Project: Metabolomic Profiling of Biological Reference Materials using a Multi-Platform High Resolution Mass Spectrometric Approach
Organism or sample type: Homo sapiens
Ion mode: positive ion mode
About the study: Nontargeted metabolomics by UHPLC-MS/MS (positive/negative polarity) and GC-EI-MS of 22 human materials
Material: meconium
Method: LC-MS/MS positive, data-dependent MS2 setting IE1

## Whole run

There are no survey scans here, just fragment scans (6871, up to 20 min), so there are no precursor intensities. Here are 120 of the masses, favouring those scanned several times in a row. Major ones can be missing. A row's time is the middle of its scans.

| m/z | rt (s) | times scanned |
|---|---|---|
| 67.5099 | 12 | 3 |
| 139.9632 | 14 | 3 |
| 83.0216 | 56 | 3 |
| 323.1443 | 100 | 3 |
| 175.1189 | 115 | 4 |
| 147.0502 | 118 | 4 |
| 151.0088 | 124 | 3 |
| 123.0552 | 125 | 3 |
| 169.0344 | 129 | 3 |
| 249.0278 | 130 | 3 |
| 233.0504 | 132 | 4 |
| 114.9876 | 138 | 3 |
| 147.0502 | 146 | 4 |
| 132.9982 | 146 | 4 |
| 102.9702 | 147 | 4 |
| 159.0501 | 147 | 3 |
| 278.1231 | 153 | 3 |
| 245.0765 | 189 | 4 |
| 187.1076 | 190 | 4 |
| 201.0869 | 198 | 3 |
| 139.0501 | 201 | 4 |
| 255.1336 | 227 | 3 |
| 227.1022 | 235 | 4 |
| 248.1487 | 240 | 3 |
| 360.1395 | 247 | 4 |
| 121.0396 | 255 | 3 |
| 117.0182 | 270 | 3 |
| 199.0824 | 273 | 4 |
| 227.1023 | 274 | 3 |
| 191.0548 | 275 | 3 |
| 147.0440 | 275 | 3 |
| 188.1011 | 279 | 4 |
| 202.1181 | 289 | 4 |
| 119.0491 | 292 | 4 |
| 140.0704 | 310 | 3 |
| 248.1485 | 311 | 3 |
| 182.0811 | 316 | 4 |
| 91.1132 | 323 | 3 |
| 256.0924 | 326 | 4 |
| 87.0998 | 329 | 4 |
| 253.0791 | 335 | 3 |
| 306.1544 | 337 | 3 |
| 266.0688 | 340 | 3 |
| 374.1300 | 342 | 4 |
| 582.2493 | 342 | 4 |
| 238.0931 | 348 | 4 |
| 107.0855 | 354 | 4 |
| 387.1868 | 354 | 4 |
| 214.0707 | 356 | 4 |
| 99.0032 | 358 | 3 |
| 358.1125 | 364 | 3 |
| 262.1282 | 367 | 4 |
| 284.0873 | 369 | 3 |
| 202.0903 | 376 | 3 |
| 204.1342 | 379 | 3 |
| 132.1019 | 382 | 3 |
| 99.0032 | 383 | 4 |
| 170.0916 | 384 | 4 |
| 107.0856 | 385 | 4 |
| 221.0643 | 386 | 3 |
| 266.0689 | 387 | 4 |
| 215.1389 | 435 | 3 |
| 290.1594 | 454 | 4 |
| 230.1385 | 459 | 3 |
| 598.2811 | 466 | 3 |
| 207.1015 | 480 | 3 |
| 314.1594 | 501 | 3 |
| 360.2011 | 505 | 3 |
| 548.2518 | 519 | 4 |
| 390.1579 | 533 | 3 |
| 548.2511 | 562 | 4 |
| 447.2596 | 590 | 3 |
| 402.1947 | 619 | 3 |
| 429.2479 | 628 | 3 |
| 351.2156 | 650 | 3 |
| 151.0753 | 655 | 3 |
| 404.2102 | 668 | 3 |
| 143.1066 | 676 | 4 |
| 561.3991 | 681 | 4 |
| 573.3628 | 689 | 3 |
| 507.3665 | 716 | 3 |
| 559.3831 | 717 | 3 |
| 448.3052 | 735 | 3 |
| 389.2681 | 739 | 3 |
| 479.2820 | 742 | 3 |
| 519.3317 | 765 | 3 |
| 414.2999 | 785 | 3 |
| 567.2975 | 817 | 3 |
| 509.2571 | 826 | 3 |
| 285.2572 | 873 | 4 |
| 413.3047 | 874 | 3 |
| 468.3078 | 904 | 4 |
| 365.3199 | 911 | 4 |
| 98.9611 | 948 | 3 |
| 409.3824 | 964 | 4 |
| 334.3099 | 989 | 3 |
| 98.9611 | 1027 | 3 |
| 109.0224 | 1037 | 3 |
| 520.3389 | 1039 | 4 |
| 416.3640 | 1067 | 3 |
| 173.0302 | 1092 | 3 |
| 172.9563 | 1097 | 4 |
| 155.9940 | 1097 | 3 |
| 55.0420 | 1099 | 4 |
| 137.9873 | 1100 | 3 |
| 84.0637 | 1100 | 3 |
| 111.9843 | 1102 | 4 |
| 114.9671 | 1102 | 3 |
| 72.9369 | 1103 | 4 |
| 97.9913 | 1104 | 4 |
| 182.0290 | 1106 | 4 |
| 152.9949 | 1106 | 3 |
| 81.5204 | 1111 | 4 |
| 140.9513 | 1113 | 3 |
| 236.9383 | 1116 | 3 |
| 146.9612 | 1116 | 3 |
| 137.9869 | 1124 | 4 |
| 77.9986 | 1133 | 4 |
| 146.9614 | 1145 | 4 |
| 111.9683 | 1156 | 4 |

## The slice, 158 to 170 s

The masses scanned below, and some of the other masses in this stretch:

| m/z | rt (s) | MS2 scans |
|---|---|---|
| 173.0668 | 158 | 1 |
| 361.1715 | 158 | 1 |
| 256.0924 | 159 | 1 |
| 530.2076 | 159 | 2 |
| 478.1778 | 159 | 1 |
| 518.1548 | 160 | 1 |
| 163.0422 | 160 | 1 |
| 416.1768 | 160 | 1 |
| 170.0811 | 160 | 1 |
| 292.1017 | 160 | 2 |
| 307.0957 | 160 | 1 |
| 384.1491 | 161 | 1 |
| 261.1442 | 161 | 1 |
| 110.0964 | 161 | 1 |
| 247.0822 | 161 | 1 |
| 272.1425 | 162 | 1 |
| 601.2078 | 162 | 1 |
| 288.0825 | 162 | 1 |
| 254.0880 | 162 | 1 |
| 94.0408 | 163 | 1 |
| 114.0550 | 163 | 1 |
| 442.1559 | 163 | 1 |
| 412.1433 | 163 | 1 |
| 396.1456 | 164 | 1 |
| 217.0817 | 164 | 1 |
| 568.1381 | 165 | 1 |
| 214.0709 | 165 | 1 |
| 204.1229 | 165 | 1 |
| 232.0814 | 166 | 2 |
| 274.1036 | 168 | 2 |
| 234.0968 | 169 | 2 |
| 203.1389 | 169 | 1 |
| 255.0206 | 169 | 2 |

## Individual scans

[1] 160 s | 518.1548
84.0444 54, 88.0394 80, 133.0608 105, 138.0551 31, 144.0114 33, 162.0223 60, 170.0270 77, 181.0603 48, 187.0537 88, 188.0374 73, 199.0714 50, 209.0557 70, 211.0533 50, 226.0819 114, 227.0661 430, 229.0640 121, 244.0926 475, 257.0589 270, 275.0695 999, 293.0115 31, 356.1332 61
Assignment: Fragments with one fitting formula: 88.0394 C3H6NO2+, 84.0444 C4H6NO+. No confident formula. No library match.

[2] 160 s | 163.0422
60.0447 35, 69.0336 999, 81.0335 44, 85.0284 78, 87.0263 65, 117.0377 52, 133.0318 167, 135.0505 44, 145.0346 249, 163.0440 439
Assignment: Ion formula probably C6H11O3S+.
Annotated peaks:
163.0440 = C6H11O3S+ (precursor)
133.0318 = C5H9O2S+
117.0377 = C5H9OS+
87.0263 = C4H7S+
85.0284 = C4H5O2+
81.0335 = C5H5O+
69.0336 = C4H5O+

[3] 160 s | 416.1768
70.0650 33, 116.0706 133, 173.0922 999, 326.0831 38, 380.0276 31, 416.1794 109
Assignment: Fragments with one fitting formula: 173.0922 C7H13N2O3+, 116.0706 C5H10NO2+. Ranked ion formulas (unconfirmed): C16H26N5O8+ 0.12. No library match.

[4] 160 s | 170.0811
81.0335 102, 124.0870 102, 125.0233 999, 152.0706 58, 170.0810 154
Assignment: Ion formula probably C8H12NO3+. Another ion of the same compound would help confirm this.
Annotated peaks:
170.0810 = C8H12NO3+ (precursor)
152.0706 = C8H10NO2+
125.0233 = C6H5O3+
81.0335 = C5H5O+

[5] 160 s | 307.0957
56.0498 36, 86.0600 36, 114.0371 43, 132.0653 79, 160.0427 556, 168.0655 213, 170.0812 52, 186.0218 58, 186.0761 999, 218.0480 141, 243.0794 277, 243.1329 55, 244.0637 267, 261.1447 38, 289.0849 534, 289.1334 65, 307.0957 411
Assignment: Ion formula probably C11H19N2O6S+.
Annotated peaks:
307.0957 = C11H19N2O6S+ (precursor)
289.0849 = C11H17N2O5S+
244.0637 = C10H14NO4S+
243.0794 = C10H15N2O3S+
218.0480 = C8H12NO4S+
186.0761 = C8H12NO4+
186.0218 = C7H8NO3S+
170.0812 = C8H12NO3+
168.0655 = C8H10NO3+
160.0427 = C6H10NO2S+
132.0653 = C5H10NO3+
114.0371 = C5H8NS+

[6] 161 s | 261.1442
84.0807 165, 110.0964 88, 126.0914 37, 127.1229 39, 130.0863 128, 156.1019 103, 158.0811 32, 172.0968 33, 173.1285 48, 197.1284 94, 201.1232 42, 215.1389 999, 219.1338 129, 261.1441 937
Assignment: Tentatively CC(=O)NC(CCCCNC(C)C(=O)O)C(=O)O or a related isomer (C11H20N2O5, [M+H]+).
Annotated peaks:
261.1441 = C11H21N2O5+ (precursor)
219.1338 = C9H19N2O4+
215.1389 = C10H19N2O3+
201.1232 = C9H17N2O3+
197.1284 = C10H17N2O2+
173.1285 = C8H17N2O2+
156.1019 = C8H14NO2+
130.0863 = C6H12NO2+
110.0964 = C7H12N+
84.0807 = C5H10N+
Structure candidates for C11H20N2O5 [M+H]+, most likely first:
CC(=O)NC(CCCCNC(C)C(=O)O)C(=O)O 0.38
none of these 0.62

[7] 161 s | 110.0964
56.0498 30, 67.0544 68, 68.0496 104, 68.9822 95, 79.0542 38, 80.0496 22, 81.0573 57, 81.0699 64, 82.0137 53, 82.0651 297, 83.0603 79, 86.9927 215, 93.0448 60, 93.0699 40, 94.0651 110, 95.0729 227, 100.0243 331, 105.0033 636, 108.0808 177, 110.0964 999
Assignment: C7H12N+; most likely C7H11N as [M+H]+. No structure assigned.

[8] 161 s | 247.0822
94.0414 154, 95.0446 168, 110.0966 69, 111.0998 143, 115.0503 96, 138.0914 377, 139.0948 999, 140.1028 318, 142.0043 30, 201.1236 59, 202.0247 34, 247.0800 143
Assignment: Fragments with one fitting formula: 115.0503 C4H7N2O2+. No confident formula. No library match.

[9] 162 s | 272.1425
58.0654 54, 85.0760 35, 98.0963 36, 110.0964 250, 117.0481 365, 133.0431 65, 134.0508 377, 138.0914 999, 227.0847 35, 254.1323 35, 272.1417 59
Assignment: Ranked ion formulas (unconfirmed): C12H22N3O2S+ 0.90. If right, neutral C12H21N3O2S, [M+H]+. Under C12H22N3O2S+: peaks explained: 138.0914 C8H12NO+, 133.0431 C4H9N2OS+, 117.0481 C4H9N2S+, 110.0964 C7H12N+, 58.0654 C3H8N+. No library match.

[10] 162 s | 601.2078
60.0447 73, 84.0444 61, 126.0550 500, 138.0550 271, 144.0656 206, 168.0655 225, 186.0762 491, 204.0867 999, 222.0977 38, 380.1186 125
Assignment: Tentatively beta-GlcpNAc-(1->4)-GlcpA-(1->3)-GlcpNAc, CC(=O)NC1C(OC2C(C(=O)O)OC(OC3C(O)C(CO)OC(O)C3NC(C)=O)C(O)C2O)OC(CO)C(O)C1O or a related isomer (C22H36N2O17, [M+H]+). Class: Organooxygen compounds.
Annotated peaks:
380.1186 = C14H22NO11+
204.0867 = C8H14NO5+
186.0762 = C8H12NO4+
168.0655 = C8H10NO3+
144.0656 = C6H10NO3+
138.0550 = C7H8NO2+
126.0550 = C6H8NO2+
84.0444 = C4H6NO+
60.0447 = C2H6NO+

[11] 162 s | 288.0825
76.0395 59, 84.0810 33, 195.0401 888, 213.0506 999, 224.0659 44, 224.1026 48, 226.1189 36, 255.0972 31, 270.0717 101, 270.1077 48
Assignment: Ion formula probably C10H14N3O7+.
Annotated peaks:
270.0717 = C10H12N3O6+
224.0659 = C9H10N3O4+
213.0506 = C8H9N2O5+
195.0401 = C8H7N2O4+
76.0395 = C2H6NO2+

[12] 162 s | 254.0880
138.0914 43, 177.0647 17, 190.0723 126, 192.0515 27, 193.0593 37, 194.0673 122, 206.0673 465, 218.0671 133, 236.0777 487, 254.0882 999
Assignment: C9H12N5O4+; most likely C9H11N5O4 as [M+H]+. No structure assigned. Class: Pteridines and derivatives.
Annotated peaks:
254.0882 = C9H12N5O4+ (precursor)
236.0777 = C9H10N5O3+
218.0671 = C9H8N5O2+
206.0673 = C8H8N5O2+
194.0673 = C7H8N5O2+
192.0515 = C7H6N5O2+
190.0723 = C8H8N5O+

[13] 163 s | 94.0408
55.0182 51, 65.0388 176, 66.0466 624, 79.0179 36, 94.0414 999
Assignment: Neutral losses: CO to 66.0466. Fragments with one fitting formula: 79.0179 C5H3O+, 65.0388 C5H5+, 55.0182 C3H3O+. No confident formula. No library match.

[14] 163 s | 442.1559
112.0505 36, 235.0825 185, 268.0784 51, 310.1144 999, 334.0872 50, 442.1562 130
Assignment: Neutral losses: C5H8O4 to 310.1144. No confident formula. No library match.

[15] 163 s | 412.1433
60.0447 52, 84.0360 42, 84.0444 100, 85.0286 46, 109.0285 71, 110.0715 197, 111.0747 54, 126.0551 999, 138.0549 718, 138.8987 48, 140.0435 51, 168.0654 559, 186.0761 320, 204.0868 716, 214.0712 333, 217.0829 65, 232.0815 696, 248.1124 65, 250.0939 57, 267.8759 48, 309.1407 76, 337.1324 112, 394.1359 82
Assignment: C15H26NO12+; most likely C15H25NO12 as [M+H]+. No structure assigned.
Annotated peaks:
248.1124 = C10H18NO6+
232.0815 = C9H14NO6+
214.0712 = C9H12NO5+
204.0868 = C8H14NO5+
186.0761 = C8H12NO4+
168.0654 = C8H10NO3+
138.0549 = C7H8NO2+
126.0551 = C6H8NO2+
109.0285 = C6H5O2+
85.0286 = C4H5O2+
84.0444 = C4H6NO+
60.0447 = C2H6NO+

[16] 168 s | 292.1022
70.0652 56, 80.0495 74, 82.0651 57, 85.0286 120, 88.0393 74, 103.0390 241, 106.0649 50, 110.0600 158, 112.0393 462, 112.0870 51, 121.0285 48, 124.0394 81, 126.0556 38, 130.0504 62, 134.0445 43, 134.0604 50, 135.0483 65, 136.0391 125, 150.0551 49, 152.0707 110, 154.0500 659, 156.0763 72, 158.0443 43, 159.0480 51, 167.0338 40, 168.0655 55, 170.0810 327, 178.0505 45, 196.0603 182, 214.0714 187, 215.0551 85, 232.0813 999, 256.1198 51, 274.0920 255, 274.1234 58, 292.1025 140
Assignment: Composition C11H18NO8+; not identified further.
Annotated peaks:
292.1025 = C11H18NO8+ (precursor)
274.0920 = C11H16NO7+
232.0813 = C9H14NO6+
215.0551 = C9H11O6+
214.0714 = C9H12NO5+
196.0603 = C9H10NO4+
178.0505 = C9H8NO3+
170.0810 = C8H12NO3+
168.0655 = C8H10NO3+
167.0338 = C8H7O4+
158.0443 = C6H8NO4+
154.0500 = C7H8NO3+
152.0707 = C8H10NO2+
150.0551 = C8H8NO2+
136.0391 = C7H6NO2+
134.0604 = C8H8NO+
134.0445 = C4H8NO4+
130.0504 = C5H8NO3+
124.0394 = C6H6NO2+
121.0285 = C7H5O2+
112.0393 = C5H6NO2+
110.0600 = C6H8NO+
106.0649 = C7H8N+
103.0390 = C4H7O3+
88.0393 = C3H6NO2+
85.0286 = C4H5O2+
82.0651 = C5H8N+
80.0495 = C5H6N+
70.0652 = C4H8N+

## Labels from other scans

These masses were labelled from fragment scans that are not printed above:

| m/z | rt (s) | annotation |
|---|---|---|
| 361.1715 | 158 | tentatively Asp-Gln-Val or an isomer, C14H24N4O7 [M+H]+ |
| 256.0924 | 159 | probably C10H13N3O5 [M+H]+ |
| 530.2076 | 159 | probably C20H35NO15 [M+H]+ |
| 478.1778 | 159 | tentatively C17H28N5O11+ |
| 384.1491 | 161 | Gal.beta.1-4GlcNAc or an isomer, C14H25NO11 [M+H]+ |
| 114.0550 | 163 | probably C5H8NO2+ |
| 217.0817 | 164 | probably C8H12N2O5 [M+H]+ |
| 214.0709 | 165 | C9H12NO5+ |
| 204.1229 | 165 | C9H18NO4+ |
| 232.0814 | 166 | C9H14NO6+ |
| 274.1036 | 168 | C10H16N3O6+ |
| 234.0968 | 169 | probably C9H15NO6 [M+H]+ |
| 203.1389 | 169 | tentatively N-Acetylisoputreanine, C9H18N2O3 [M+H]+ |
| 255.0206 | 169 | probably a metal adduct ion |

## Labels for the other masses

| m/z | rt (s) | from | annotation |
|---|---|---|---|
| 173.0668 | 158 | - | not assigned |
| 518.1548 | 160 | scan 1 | not assigned |
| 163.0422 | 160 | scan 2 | tentatively C6H11O3S+ |
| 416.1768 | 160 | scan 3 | not assigned |
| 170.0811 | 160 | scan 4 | tentatively C8H12NO3+ |
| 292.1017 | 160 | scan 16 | C11H18NO8+ |
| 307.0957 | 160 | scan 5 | tentatively C11H19N2O6S+ |
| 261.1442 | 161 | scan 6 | tentatively CC(=O)NC(CCCCNC(C)C(=O)O)C(=O)O or an isomer, C11H20N2O5 [M+H]+ |
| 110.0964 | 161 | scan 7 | probably C7H11N [M+H]+ |
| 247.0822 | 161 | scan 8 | not assigned |
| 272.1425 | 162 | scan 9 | not assigned |
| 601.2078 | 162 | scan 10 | tentatively beta-GlcpNAc-(1->4)-GlcpA-(1->3)-GlcpNAc or an isomer, C22H36N2O17 [M+H]+ |
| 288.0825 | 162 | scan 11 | tentatively C10H14N3O7+ |
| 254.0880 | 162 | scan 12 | probably C9H11N5O4 [M+H]+ |
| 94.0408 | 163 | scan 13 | not assigned |
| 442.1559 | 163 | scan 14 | not assigned |
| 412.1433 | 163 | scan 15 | probably C15H25NO12 [M+H]+ |
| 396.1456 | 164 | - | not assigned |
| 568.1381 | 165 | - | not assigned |